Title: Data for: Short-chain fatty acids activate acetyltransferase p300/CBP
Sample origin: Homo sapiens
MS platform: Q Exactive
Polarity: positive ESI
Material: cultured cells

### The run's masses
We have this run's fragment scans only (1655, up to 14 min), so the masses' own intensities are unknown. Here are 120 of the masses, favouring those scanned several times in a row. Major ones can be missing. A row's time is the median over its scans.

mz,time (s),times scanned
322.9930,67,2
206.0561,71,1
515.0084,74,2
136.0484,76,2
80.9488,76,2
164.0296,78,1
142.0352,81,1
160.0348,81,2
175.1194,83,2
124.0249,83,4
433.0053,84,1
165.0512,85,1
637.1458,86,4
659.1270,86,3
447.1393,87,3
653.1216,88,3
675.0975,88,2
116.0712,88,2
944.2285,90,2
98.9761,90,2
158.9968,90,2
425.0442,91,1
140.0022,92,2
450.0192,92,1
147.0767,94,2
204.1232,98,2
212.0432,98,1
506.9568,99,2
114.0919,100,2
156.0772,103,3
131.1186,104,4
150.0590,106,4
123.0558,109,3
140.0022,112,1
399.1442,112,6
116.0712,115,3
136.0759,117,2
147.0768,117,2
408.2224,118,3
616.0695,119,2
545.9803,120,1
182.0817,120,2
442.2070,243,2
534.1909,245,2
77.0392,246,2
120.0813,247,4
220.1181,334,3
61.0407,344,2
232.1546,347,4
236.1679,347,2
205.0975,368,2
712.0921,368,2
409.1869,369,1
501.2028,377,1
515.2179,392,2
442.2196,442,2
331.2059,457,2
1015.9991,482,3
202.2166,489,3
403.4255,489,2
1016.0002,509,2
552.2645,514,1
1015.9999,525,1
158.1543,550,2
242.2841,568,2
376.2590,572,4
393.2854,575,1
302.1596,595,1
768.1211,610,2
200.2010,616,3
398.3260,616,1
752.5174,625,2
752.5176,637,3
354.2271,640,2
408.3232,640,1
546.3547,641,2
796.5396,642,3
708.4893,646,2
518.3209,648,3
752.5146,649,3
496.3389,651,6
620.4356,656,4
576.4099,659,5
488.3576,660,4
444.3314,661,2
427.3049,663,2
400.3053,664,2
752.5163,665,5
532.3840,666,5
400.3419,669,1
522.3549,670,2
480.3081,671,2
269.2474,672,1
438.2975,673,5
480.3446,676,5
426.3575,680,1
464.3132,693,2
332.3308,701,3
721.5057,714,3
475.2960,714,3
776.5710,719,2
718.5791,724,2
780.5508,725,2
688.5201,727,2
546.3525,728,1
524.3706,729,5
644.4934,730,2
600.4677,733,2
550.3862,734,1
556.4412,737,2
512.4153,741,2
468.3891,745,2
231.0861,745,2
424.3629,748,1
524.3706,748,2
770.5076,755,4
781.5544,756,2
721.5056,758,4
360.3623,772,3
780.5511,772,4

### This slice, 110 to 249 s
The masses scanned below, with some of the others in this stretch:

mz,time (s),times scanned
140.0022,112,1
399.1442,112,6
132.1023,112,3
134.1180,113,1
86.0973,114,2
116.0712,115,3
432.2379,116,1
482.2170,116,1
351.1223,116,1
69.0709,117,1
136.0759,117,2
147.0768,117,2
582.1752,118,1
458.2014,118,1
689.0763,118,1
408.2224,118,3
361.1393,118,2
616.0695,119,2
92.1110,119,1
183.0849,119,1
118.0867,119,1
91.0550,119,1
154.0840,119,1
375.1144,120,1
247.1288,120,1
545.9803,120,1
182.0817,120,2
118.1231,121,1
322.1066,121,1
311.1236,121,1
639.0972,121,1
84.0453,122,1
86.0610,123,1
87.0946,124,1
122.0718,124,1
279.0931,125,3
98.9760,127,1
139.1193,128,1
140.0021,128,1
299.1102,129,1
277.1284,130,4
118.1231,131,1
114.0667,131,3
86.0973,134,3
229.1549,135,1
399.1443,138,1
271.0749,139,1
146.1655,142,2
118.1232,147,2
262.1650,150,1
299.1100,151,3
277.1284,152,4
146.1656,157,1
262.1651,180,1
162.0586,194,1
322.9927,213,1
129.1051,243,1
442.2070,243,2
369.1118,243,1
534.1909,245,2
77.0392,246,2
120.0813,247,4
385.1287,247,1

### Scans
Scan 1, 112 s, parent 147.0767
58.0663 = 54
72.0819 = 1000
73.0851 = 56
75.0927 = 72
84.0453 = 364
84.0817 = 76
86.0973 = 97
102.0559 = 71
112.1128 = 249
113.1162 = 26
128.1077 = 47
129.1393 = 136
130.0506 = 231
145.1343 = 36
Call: The ion is C5H11N2O3+. Estimated probability 1.00. Class: Carboxylic acids and derivatives.
Annotated peaks: 130.0506 C5H8NO3+ (NH3 lost); 102.0559 C4H8NO2+ (CH3NO lost); 84.0453 C4H6NO+ (CH5NO2 lost); 75.0927 C3H11N2+ (C2O3 lost); 72.0819 C4H10N+ (CHNO3 lost); 58.0663 C3H8N+ (C2H3NO3 lost)

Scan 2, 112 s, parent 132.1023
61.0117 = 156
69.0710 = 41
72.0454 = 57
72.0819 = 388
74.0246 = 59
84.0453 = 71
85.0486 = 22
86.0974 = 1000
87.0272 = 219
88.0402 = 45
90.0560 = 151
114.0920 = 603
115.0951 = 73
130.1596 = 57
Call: The ion is C6H14NO2+. Estimated probability 1.00.
Annotated peaks: 114.0920 C6H12NO+ (H2O lost); 90.0560 C3H8NO2+ (C3H6 lost); 88.0402 C3H6NO2+ (C3H8 lost); 86.0974 C5H12N+ (CH2O2 lost); 84.0453 C4H6NO+; 74.0246 C2H4NO2+ (C4H10 lost); 72.0819 C4H10N+ (C2H4O2 lost); 72.0454 C3H6NO+ (C3H8O lost); 69.0710 C5H9+ (CH5NO2 lost)

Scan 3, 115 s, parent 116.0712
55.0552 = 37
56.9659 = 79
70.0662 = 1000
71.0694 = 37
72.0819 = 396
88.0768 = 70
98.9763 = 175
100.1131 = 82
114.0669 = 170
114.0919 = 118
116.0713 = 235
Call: [M+H]+ of C5H9NO2; a weak lead is Proline, O=C(O)C1CCCN1 or something close to it. Estimated probability 0.68. Class: Carboxylic acids and derivatives.
Possible structures for C5H9NO2 [M+H]+ (probability): Proline, O=C(O)C1CCCN1: 0.47; other: 0.53
Annotated peaks: 116.0713 precursor; 88.0768 C4H10NO+ (CO lost); 72.0819 C4H10N+ (CO2 lost); 70.0662 C4H8N+ (CH2O2 lost)

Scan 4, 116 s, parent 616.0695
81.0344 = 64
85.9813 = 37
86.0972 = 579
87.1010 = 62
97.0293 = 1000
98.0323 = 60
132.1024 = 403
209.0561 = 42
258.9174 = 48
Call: Small ions: 97.0293 C5H5O2+, 86.0972 C5H12N+, 81.0344 C5H5O+. Commonly read as 86.0972 (leucine or isoleucine immonium), though other structures fit.

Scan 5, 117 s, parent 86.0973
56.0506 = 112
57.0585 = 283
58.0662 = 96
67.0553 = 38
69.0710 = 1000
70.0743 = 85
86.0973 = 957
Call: Mass differences fit NH3 to 69.0710. Small ions: 69.0710 C5H9+, 58.0662 C3H8N+, 56.0506 C3H6N+.

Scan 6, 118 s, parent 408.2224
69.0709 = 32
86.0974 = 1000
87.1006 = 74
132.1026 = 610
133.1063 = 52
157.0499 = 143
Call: Small ions: 86.0974 C5H12N+. Commonly read as 86.0974 (leucine or isoleucine immonium), though other structures fit. Ranked ion formulas (unconfirmed): C18H34NO9+, score 0.74.

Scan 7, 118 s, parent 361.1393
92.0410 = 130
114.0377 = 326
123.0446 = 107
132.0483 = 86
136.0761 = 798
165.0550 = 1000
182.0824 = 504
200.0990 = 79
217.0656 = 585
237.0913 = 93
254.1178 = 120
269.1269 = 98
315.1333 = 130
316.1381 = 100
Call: Likely formula C18H20N2O6 ([M+H]+, ion C18H21N2O6+). Estimated probability 0.74.
Annotated peaks: 254.1178 C16H16NO2+ (C2H5NO4 lost); 237.0913 C16H13O2+ (C2H8N2O4 lost); 217.0656 C16H9O+; 182.0824 C9H12NO3+ (C9H9NO3 lost); 165.0550 C9H9O3+ (C9H12N2O3 lost); 136.0761 C8H10NO+; 123.0446 C7H7O2+

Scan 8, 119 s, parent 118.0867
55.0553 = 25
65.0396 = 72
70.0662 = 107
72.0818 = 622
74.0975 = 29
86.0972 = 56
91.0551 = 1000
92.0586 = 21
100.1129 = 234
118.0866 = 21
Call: The ion is C5H12NO2+. Possibly formed in the source.

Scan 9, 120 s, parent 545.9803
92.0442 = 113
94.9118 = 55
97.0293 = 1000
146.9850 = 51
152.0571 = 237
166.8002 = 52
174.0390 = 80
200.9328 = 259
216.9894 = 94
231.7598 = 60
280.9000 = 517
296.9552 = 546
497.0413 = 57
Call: Likely Guanosine triphosphate, Nc1nc2c(ncn2C2OC(COP(=O)(O)OP(=O)(O)OP(=O)(O)O)C(O)C2O)c(=O)[nH]1 (C10H16N5O14P3, [M+Na]+). Estimated probability 0.71. Class: Purine nucleotides.
Possible structures for C10H16N5O14P3 [M+Na]+ (probability): Guanosine triphosphate, Nc1nc2c(ncn2C2OC(COP(=O)(O)OP(=O)(O)OP(=O)(O)O)C(O)C2O)c(=O)[nH]1: 0.71; 8-hydroxy-ATP, Nc1ncnc2c1nc(O)n2C1OC(COP(=O)(O)OP(=O)(O)OP(=O)(O)O)C(O)C1O: 0.06; 2-hydroxy-ATP, Nc1nc(O)nc2c1ncn2C1OC(COP(=O)(O)OP(=O)(O)OP(=O)(O)O)C(O)C1O: 0.05; O=P(O)(O)OP(=O)(O)OP(=O)(O)OCC1OC(n2cnc3c(NO)ncnc32)C(O)C1O: 0.04; other: 0.14
Annotated peaks: 280.9000 C2N2NaO9P2+; 97.0293 C5H5O2+

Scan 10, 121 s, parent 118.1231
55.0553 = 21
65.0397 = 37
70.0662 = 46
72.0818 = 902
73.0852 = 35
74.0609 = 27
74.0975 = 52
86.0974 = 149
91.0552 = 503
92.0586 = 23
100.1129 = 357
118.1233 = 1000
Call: C6H15NO, seen as [M+H]+; assigned to N,N-Diethylethanolamine, CCN(CC)CCO. Estimated probability 0.93. Class: Organonitrogen compounds.
Possible structures for C6H15NO [M+H]+ (probability): N,N-Diethylethanolamine, CCN(CC)CCO: 0.93; other: 0.07
Annotated peaks: 118.1233 precursor; 100.1129 C6H14N+ (H2O lost); 86.0974 C5H12N+ (CH4O lost); 74.0975 C4H12N+ (C2H4O lost); 72.0818 C4H10N+ (C2H6O lost); 70.0662 C4H8N+

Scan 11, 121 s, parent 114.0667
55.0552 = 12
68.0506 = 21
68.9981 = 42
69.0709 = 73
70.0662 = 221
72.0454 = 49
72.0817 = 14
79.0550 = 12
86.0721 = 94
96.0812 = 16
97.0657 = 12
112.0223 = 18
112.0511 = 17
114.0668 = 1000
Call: The ion is C4H8N3O+.

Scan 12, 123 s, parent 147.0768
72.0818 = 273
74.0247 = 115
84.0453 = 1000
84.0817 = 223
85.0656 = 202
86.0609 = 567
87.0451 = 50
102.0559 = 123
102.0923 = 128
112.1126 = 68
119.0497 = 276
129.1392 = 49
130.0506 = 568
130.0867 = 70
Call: [M+H]+ of C5H10N2O3; a weak lead is Glutamine, NC(=O)CCC(N)C(=O)O or something close to it. Estimated probability 0.69. Class: Carboxylic acids and derivatives.
Possible structures for C5H10N2O3 [M+H]+ (probability): Glutamine, NC(=O)CCC(N)C(=O)O: 0.42; other: 0.58
Annotated peaks: 130.0506 C5H8NO3+ (NH3 lost); 102.0559 C4H8NO2+ (CH3NO lost); 87.0451 C4H7O2+ (CH4N2O lost); 86.0609 C4H8NO+ (CH3NO2 lost); 84.0453 C4H6NO+ (CH5NO2 lost); 74.0247 C2H4NO2+ (C3H7NO lost); 72.0818 C4H10N+ (CHNO3 lost)

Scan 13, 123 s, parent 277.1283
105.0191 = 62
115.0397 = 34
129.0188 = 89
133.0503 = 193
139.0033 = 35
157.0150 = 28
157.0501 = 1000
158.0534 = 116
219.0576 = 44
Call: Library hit: Triethyl citrate; C12H20O7; [M+H]+; CCOC(=O)CC(O)(CC(=O)OCC)C(=O)OCC. A positional isomer or stereoisomer could give the same spectrum. (Organic acids and derivatives / Carboxylic acids and derivatives).
Annotated peaks: 157.0501 C7H9O4+ (C5H12O3 lost); 133.0503 C5H9O4+ (C7H12O3 lost); 129.0188 C5H5O4+ (C7H16O3 lost); 115.0397 C5H7O3+ (C7H14O4 lost); 105.0191 C3H5O4+ (C9H16O3 lost)

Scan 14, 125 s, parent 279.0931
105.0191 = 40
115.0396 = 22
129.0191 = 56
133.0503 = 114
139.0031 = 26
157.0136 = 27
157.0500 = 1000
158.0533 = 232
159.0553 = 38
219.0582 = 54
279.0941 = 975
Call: Best ion formula, uncertain: C18H16OP+. Much of the strong signal is not assigned to this ion.

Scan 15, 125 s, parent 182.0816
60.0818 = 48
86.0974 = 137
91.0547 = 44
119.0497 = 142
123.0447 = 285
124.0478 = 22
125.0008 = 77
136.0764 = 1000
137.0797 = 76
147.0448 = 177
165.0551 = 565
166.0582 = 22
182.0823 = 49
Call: Tyrosine, C9H11NO3, [M+H]+, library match (level 2). SMILES NC(Cc1ccc(O)cc1)C(=O)O. Class: Carboxylic acids and derivatives.
Annotated peaks: 182.0823 precursor; 165.0551 C9H9O3+ (NH3 lost); 147.0448 C9H7O2+ (H2O + NH3 lost); 136.0764 C8H10NO+ (CH2O2 lost); 123.0447 C7H7O2+ (C2H5NO lost); 119.0497 C8H7O+ (CH5NO2 lost); 91.0547 C7H7+ (C2H5NO3 lost)

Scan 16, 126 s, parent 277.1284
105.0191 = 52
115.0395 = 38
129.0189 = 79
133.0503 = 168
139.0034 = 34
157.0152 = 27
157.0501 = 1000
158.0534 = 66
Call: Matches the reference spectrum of Triethyl citrate. Formula C12H20O7, ion [M+H]+, structure CCOC(=O)CC(O)(CC(=O)OCC)C(=O)OCC. Class: Organic acids and derivatives > Carboxylic acids and derivatives.
Annotated peaks: 157.0501 C7H9O4+ (C5H12O3 lost); 133.0503 C5H9O4+ (C7H12O3 lost); 129.0189 C5H5O4+ (C7H16O3 lost); 115.0395 C5H7O3+ (C7H14O4 lost); 105.0191 C3H5O4+ (C9H16O3 lost)

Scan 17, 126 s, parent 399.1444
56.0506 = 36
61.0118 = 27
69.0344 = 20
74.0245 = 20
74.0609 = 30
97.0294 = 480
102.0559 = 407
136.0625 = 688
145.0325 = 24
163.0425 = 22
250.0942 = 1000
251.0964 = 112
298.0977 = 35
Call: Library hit: S-adenosyl-L-methionine; C15H22N6O5S; [M+H]+; C[S+](CCC(N)C(=O)[O-])CC1OC(n2cnc3c(N)ncnc32)C(O)C1O. Compound class: Nucleosides, nucleotides, and analogues > 5-deoxyribonucleosides.
Annotated peaks: 298.0977 C11H16N5O3S+ (C4H7NO2 lost); 250.0942 C10H12N5O3+ from *CC1OC(n2cnc3c(N)ncnc32)C(O)C1O; 145.0325 C6H9O2S+; 136.0625 C5H6N5+ protonated adenine; 102.0559 C4H8NO2+; 97.0294 C5H5O2+; 74.0609 C3H8NO+; 74.0245 C2H4NO2+; 69.0344 C4H5O+; 61.0118 C2H5S+; 56.0506 C3H6N+

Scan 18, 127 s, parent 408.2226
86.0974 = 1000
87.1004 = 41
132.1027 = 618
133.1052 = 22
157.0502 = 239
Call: Small ions: 86.0974 C5H12N+. Commonly read as 86.0974 (leucine or isoleucine immonium), though other structures fit. Ranked ion formulas (unconfirmed): C18H34NO9+, score 0.73.

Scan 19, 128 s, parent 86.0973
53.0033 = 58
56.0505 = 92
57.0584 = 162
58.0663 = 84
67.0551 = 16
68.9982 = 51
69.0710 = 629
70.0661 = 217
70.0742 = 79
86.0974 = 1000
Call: Likely formula C5H11N ([M+H]+, ion C5H12N+). Estimated probability 0.84.
Possible structures for C5H11N [M+H]+ (probability): Piperidine, C1CCNCC1: 0.23; Cyclopentylamine, NC1CCCC1: 0.06; 3-methylbut-1-en-1-amine, CC(C)C=CN: 0.03; N-methylbutan-1-imine, CCCC=NC: 0.03; other: 0.65
Annotated peaks: 86.0974 precursor; 70.0661 C4H8N+ (CH4 lost); 69.0710 C5H9+ (NH3 lost); 58.0663 C3H8N+ (C2H4 lost); 56.0505 C3H6N+ (C2H6 lost)

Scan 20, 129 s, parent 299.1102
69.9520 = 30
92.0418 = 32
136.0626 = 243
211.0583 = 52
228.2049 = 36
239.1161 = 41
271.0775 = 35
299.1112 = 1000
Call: The ion is C12H20NaO7+. A better scan would help confirm this.

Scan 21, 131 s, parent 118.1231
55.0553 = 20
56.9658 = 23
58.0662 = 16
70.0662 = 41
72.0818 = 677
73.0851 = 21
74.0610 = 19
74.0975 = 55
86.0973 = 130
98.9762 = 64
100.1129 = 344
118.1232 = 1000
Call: C6H15NO, seen as [M+H]+; assigned to N,N-Diethylethanolamine, CCN(CC)CCO. Estimated probability 0.97. Class: Organonitrogen compounds.
Possible structures for C6H15NO [M+H]+ (probability): N,N-Diethylethanolamine, CCN(CC)CCO: 0.97; other: 0.03
Annotated peaks: 118.1232 precursor; 100.1129 C6H14N+ (H2O lost); 86.0973 C5H12N+ (CH4O lost); 74.0975 C4H12N+ (C2H4O lost); 72.0818 C4H10N+ (C2H6O lost); 70.0662 C4H8N+

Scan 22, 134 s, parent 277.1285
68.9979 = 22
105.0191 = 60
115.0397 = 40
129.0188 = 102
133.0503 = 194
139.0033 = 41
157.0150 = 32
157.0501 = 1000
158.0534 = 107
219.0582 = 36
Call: Neutral formula C12H20O7 ([M+H]+); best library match Triethyl citrate, SMILES CCOC(=O)CC(O)(CC(=O)OCC)C(=O)OCC. Isomers are not excluded. Belongs to Organic acids and derivatives / Carboxylic acids and derivatives.
Annotated peaks: 157.0501 C7H9O4+ (C5H12O3 lost); 133.0503 C5H9O4+ (C7H12O3 lost); 129.0188 C5H5O4+ (C7H16O3 lost); 115.0397 C5H7O3+ (C7H14O4 lost); 105.0191 C3H5O4+ (C9H16O3 lost); 68.9979 C3HO2+

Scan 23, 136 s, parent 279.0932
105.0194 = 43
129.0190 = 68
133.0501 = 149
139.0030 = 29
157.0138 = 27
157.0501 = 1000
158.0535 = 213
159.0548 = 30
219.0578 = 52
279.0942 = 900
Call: Best ion formula, uncertain: C18H16OP+. Much of the strong signal is not assigned to this ion.

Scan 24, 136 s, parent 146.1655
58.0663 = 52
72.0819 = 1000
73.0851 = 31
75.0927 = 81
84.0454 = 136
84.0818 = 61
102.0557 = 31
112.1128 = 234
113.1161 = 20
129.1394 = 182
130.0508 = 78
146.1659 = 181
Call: C7H19N3, seen as [M+H]+. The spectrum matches spermidine, N(CCCN)CCCCN (MSI level 2). Belongs to Organonitrogen compounds.
Annotated peaks: 146.1659 precursor; 129.1394 C7H17N2+ (NH3 lost); 75.0927 C3H11N2+ (C4H9N lost); 72.0819 C4H10N+ from *CCCCN; 58.0663 C3H8N+ (C4H12N2 lost)

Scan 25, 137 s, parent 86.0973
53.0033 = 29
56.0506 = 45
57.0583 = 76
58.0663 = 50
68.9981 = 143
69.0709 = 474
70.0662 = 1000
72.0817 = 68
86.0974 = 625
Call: Likely formula C5H11N ([M+H]+, ion C5H12N+). Estimated probability 0.82.
Possible structures for C5H11N [M+H]+ (probability): Piperidine, C1CCNCC1: 0.28; Cyclopentylamine, NC1CCCC1: 0.11; 3-methylbut-1-en-1-amine, CC(C)C=CN: 0.09; 1-methylpyrrolidine, CN1CCCC1: 0.06; 2-methylbutan-1-imine, CCC(C)C=N: 0.05; other: 0.41
Annotated peaks: 86.0974 precursor; 72.0817 C4H10N+ (CH2 lost); 70.0662 C4H8N+ (CH4 lost); 69.0709 C5H9+ (NH3 lost); 58.0663 C3H8N+ (C2H4 lost); 56.0506 C3H6N+ (C2H6 lost)

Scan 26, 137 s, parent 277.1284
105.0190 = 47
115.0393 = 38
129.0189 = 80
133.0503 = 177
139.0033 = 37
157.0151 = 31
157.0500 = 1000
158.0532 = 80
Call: C12H20O7, seen as [M+H]+. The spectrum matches Triethyl citrate, CCOC(=O)CC(O)(CC(=O)OCC)C(=O)OCC (MSI level 2). Belongs to Organic acids and derivatives / Carboxylic acids and derivatives.
Annotated peaks: 157.0500 C7H9O4+ (C5H12O3 lost); 133.0503 C5H9O4+ (C7H12O3 lost); 129.0189 C5H5O4+ (C7H16O3 lost); 115.0393 C5H7O3+ (C7H14O4 lost); 105.0190 C3H5O4+ (C9H16O3 lost)

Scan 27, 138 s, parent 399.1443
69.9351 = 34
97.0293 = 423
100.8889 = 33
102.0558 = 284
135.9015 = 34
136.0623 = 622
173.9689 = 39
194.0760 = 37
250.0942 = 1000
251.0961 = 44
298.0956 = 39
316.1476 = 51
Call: [M+H]+ of S-adenosyl-L-methionine (C15H22N6O5S); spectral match. c1(N)ncnc2c1ncn2C1OC(C[S+](C)CCC(N)C(=O)[O-])C(O)C1O. Compound class: Nucleosides, nucleotides, and analogues > 5-deoxyribonucleosides.
Annotated peaks: 298.0956 C14H12N5O3+; 250.0942 C10H12N5O3+ from *CC1OC(n2cnc3c(N)ncnc32)C(O)C1O; 136.0623 C5H6N5+ protonated adenine; 102.0558 C4H8NO2+; 97.0293 C5H5O2+

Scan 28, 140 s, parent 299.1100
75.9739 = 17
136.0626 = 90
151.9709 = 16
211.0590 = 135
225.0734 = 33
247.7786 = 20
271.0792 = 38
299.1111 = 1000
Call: Likely Triethyl citrate, CCOC(=O)CC(O)(CC(=O)OCC)C(=O)OCC (C12H20O7, [M+Na]+). Estimated probability 0.86. Class: Carboxylic acids and derivatives.
Possible structures for C12H20O7 [M+Na]+ (probability): Triethyl citrate, CCOC(=O)CC(O)(CC(=O)OCC)C(=O)OCC: 0.86; other: 0.14
Annotated peaks: 299.1111 precursor; 271.0792 C10H16NaO7+ (C2H4 lost); 225.0734 C9H14NaO5+ (C3H6O2 lost); 211.0590 C8H12NaO5+ (C4H8O2 lost)

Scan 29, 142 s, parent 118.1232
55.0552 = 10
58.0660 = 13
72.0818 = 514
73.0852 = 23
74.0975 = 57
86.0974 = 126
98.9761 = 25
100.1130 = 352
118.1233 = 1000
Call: C6H15NO, seen as [M+H]+; assigned to N,N-Diethylethanolamine, CCN(CC)CCO. Estimated probability 0.98. Class: Organonitrogen compounds.
Possible structures for C6H15NO [M+H]+ (probability): N,N-Diethylethanolamine, CCN(CC)CCO: 0.98; other: 0.02
Annotated peaks: 118.1233 precursor; 100.1130 C6H14N+ (H2O lost); 86.0974 C5H12N+ (CH4O lost); 74.0975 C4H12N+ (C2H4O lost); 72.0818 C4H10N+ (C2H6O lost)

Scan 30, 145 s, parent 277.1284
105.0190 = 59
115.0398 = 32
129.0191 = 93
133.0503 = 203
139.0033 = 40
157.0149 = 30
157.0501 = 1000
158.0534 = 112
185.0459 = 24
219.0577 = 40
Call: Neutral formula C12H20O7 ([M+H]+); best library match Triethyl citrate, SMILES CCOC(=O)CC(O)(CC(=O)OCC)C(=O)OCC. Belongs to Organic acids and derivatives > Carboxylic acids and derivatives.
Annotated peaks: 157.0501 C7H9O4+ (C5H12O3 lost); 133.0503 C5H9O4+ (C7H12O3 lost); 129.0191 C5H5O4+ (C7H16O3 lost); 115.0398 C5H7O3+ (C7H14O4 lost); 105.0190 C3H5O4+ (C9H16O3 lost)

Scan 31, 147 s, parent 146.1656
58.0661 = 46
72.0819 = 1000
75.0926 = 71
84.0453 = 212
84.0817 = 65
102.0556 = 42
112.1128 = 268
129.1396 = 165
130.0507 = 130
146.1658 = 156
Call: [M+H]+ of spermidine (C7H19N3); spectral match. NCCCCNCCCN. Belongs to Organic nitrogen compounds > Organonitrogen compounds.
Annotated peaks: 146.1658 precursor; 129.1396 C7H17N2+ (NH3 lost); 75.0926 C3H11N2+ (C4H9N lost); 72.0819 C4H10N+ from *CCCCN; 58.0661 C3H8N+ (C4H12N2 lost)

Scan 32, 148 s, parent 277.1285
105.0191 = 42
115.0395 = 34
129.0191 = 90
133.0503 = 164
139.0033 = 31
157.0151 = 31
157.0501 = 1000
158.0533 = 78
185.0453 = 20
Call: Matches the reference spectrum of Triethyl citrate. Formula C12H20O7, ion [M+H]+, structure CCOC(=O)CC(O)(CC(=O)OCC)C(=O)OCC. Compound class: Carboxylic acids and derivatives.
Annotated peaks: 157.0501 C7H9O4+ (C5H12O3 lost); 133.0503 C5H9O4+ (C7H12O3 lost); 129.0191 C5H5O4+ (C7H16O3 lost); 115.0395 C5H7O3+ (C7H14O4 lost); 105.0191 C3H5O4+ (C9H16O3 lost)

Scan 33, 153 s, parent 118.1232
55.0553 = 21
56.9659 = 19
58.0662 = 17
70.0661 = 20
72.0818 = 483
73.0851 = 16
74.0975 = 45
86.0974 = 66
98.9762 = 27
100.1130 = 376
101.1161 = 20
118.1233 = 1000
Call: C6H15NO, seen as [M+H]+; assigned to N,N-Diethylethanolamine, CCN(CC)CCO. Estimated probability 0.97. Class: Organonitrogen compounds.
Possible structures for C6H15NO [M+H]+ (probability): N,N-Diethylethanolamine, CCN(CC)CCO: 0.97; other: 0.03
Annotated peaks: 118.1233 precursor; 100.1130 C6H14N+ (H2O lost); 86.0974 C5H12N+ (CH4O lost); 74.0975 C4H12N+ (C2H4O lost); 72.0818 C4H10N+ (C2H6O lost); 70.0661 C4H8N+; 55.0553 C4H7+

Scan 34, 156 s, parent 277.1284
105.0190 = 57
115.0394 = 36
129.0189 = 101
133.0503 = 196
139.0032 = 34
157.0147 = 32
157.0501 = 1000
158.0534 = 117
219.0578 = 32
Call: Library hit: Triethyl citrate; C12H20O7; [M+H]+; CCOC(=O)CC(O)(CC(=O)OCC)C(=O)OCC. (Organic acids and derivatives / Carboxylic acids and derivatives).
Annotated peaks: 157.0501 C7H9O4+ (C5H12O3 lost); 133.0503 C5H9O4+ (C7H12O3 lost); 129.0189 C5H5O4+ (C7H16O3 lost); 115.0394 C5H7O3+ (C7H14O4 lost); 105.0190 C3H5O4+ (C9H16O3 lost)

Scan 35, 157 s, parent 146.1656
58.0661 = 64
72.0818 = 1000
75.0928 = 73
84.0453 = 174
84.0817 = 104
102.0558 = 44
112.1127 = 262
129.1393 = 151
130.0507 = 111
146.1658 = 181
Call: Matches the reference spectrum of spermidine. Formula C7H19N3, ion [M+H]+, structure NCCCCNCCCN. Class: Organic nitrogen compounds / Organonitrogen compounds.
Annotated peaks: 146.1658 precursor; 129.1393 C7H17N2+ (NH3 lost); 75.0928 C3H11N2+ (C4H9N lost); 72.0818 C4H10N+ from *CCCCN; 58.0661 C3H8N+ (C4H12N2 lost)

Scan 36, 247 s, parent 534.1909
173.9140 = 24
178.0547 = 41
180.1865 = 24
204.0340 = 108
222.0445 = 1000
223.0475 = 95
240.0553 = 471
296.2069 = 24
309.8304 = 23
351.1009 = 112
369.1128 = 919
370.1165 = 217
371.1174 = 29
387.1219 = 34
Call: Ranked ion formulas (unconfirmed): C25H32N3O8S+, score 0.09.

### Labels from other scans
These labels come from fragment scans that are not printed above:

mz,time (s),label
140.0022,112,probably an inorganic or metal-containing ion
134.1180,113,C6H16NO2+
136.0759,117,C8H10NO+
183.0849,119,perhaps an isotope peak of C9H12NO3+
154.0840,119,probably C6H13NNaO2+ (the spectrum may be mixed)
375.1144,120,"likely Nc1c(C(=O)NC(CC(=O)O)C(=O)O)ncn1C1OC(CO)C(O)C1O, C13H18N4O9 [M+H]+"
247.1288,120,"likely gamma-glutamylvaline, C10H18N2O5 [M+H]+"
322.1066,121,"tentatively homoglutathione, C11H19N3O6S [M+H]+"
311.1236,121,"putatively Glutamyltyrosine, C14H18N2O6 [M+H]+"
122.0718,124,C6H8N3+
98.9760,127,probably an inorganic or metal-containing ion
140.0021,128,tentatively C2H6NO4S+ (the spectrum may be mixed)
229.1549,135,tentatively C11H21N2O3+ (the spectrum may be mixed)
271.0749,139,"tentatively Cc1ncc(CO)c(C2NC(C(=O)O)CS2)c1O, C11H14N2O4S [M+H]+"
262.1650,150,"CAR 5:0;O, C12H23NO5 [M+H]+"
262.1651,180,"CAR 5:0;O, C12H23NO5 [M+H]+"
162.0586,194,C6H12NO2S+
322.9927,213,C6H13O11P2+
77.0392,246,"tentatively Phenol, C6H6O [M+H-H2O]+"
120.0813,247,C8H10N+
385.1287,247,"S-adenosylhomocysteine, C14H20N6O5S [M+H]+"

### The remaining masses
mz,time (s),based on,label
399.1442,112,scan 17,"putatively S-adenosyl-L-methionine, C15H22N6O5S [M+H]+"
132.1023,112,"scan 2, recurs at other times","C6H14NO2+ (perhaps background, or a peak's tail)"
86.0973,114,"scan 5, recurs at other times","unassigned (perhaps background, or a peak's tail)"
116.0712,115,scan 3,"tentatively Proline or an isomer, C5H9NO2 [M+H]+"
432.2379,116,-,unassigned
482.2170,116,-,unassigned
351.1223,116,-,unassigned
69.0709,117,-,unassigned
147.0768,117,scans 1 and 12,"tentatively Glutamine or an isomer, C5H10N2O3 [M+H]+"
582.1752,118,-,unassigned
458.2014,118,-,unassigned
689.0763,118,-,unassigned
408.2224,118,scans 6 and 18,unassigned
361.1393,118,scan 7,probably C18H20N2O6 [M+H]+
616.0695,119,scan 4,unassigned
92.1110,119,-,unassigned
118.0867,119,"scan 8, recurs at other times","probably C5H12NO2+ (perhaps background, or a peak's tail)"
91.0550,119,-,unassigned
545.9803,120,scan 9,"likely Guanosine triphosphate, C10H16N5O14P3 [M+Na]+"
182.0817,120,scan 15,"putatively Tyrosine, C9H11NO3 [M+H]+"
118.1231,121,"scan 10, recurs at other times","N,N-Diethylethanolamine, C6H15NO [M+H]+, usually a lab contaminant (perhaps background, or a peak's tail)"
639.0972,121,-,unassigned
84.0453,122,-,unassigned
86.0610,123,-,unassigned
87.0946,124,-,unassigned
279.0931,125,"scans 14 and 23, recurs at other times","tentatively C18H16OP+ (the spectrum may be mixed) (perhaps background, or a peak's tail)"
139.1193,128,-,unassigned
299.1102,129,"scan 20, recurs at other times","probably C12H20NaO7+ (perhaps background, or a peak's tail)"
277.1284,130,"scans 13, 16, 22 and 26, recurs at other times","putatively Triethyl citrate, C12H20O7 [M+H]+, usually a lab contaminant (perhaps background, or a peak's tail)"
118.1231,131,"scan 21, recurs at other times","N,N-Diethylethanolamine, C6H15NO [M+H]+, usually a lab contaminant (perhaps background, or a peak's tail)"
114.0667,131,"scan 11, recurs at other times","probably C4H8N3O+ (perhaps background, or a peak's tail)"
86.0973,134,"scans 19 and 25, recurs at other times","probably C5H11N [M+H]+ (perhaps background, or a peak's tail)"
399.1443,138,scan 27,"putatively S-adenosyl-L-methionine, C15H22N6O5S [M+H]+"
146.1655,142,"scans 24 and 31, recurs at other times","putatively spermidine, C7H19N3 [M+H]+ (perhaps background, or a peak's tail)"
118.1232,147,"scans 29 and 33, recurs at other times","N,N-Diethylethanolamine, C6H15NO [M+H]+, usually a lab contaminant (perhaps background, or a peak's tail)"
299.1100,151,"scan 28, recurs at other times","likely Triethyl citrate, C12H20O7 [M+Na]+, usually a lab contaminant (perhaps background, or a peak's tail)"
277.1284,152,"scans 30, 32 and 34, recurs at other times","putatively Triethyl citrate, C12H20O7 [M+H]+, usually a lab contaminant (perhaps background, or a peak's tail)"
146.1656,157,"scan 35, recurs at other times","putatively spermidine, C7H19N3 [M+H]+ (perhaps background, or a peak's tail)"
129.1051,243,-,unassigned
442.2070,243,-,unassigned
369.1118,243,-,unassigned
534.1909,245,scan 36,unassigned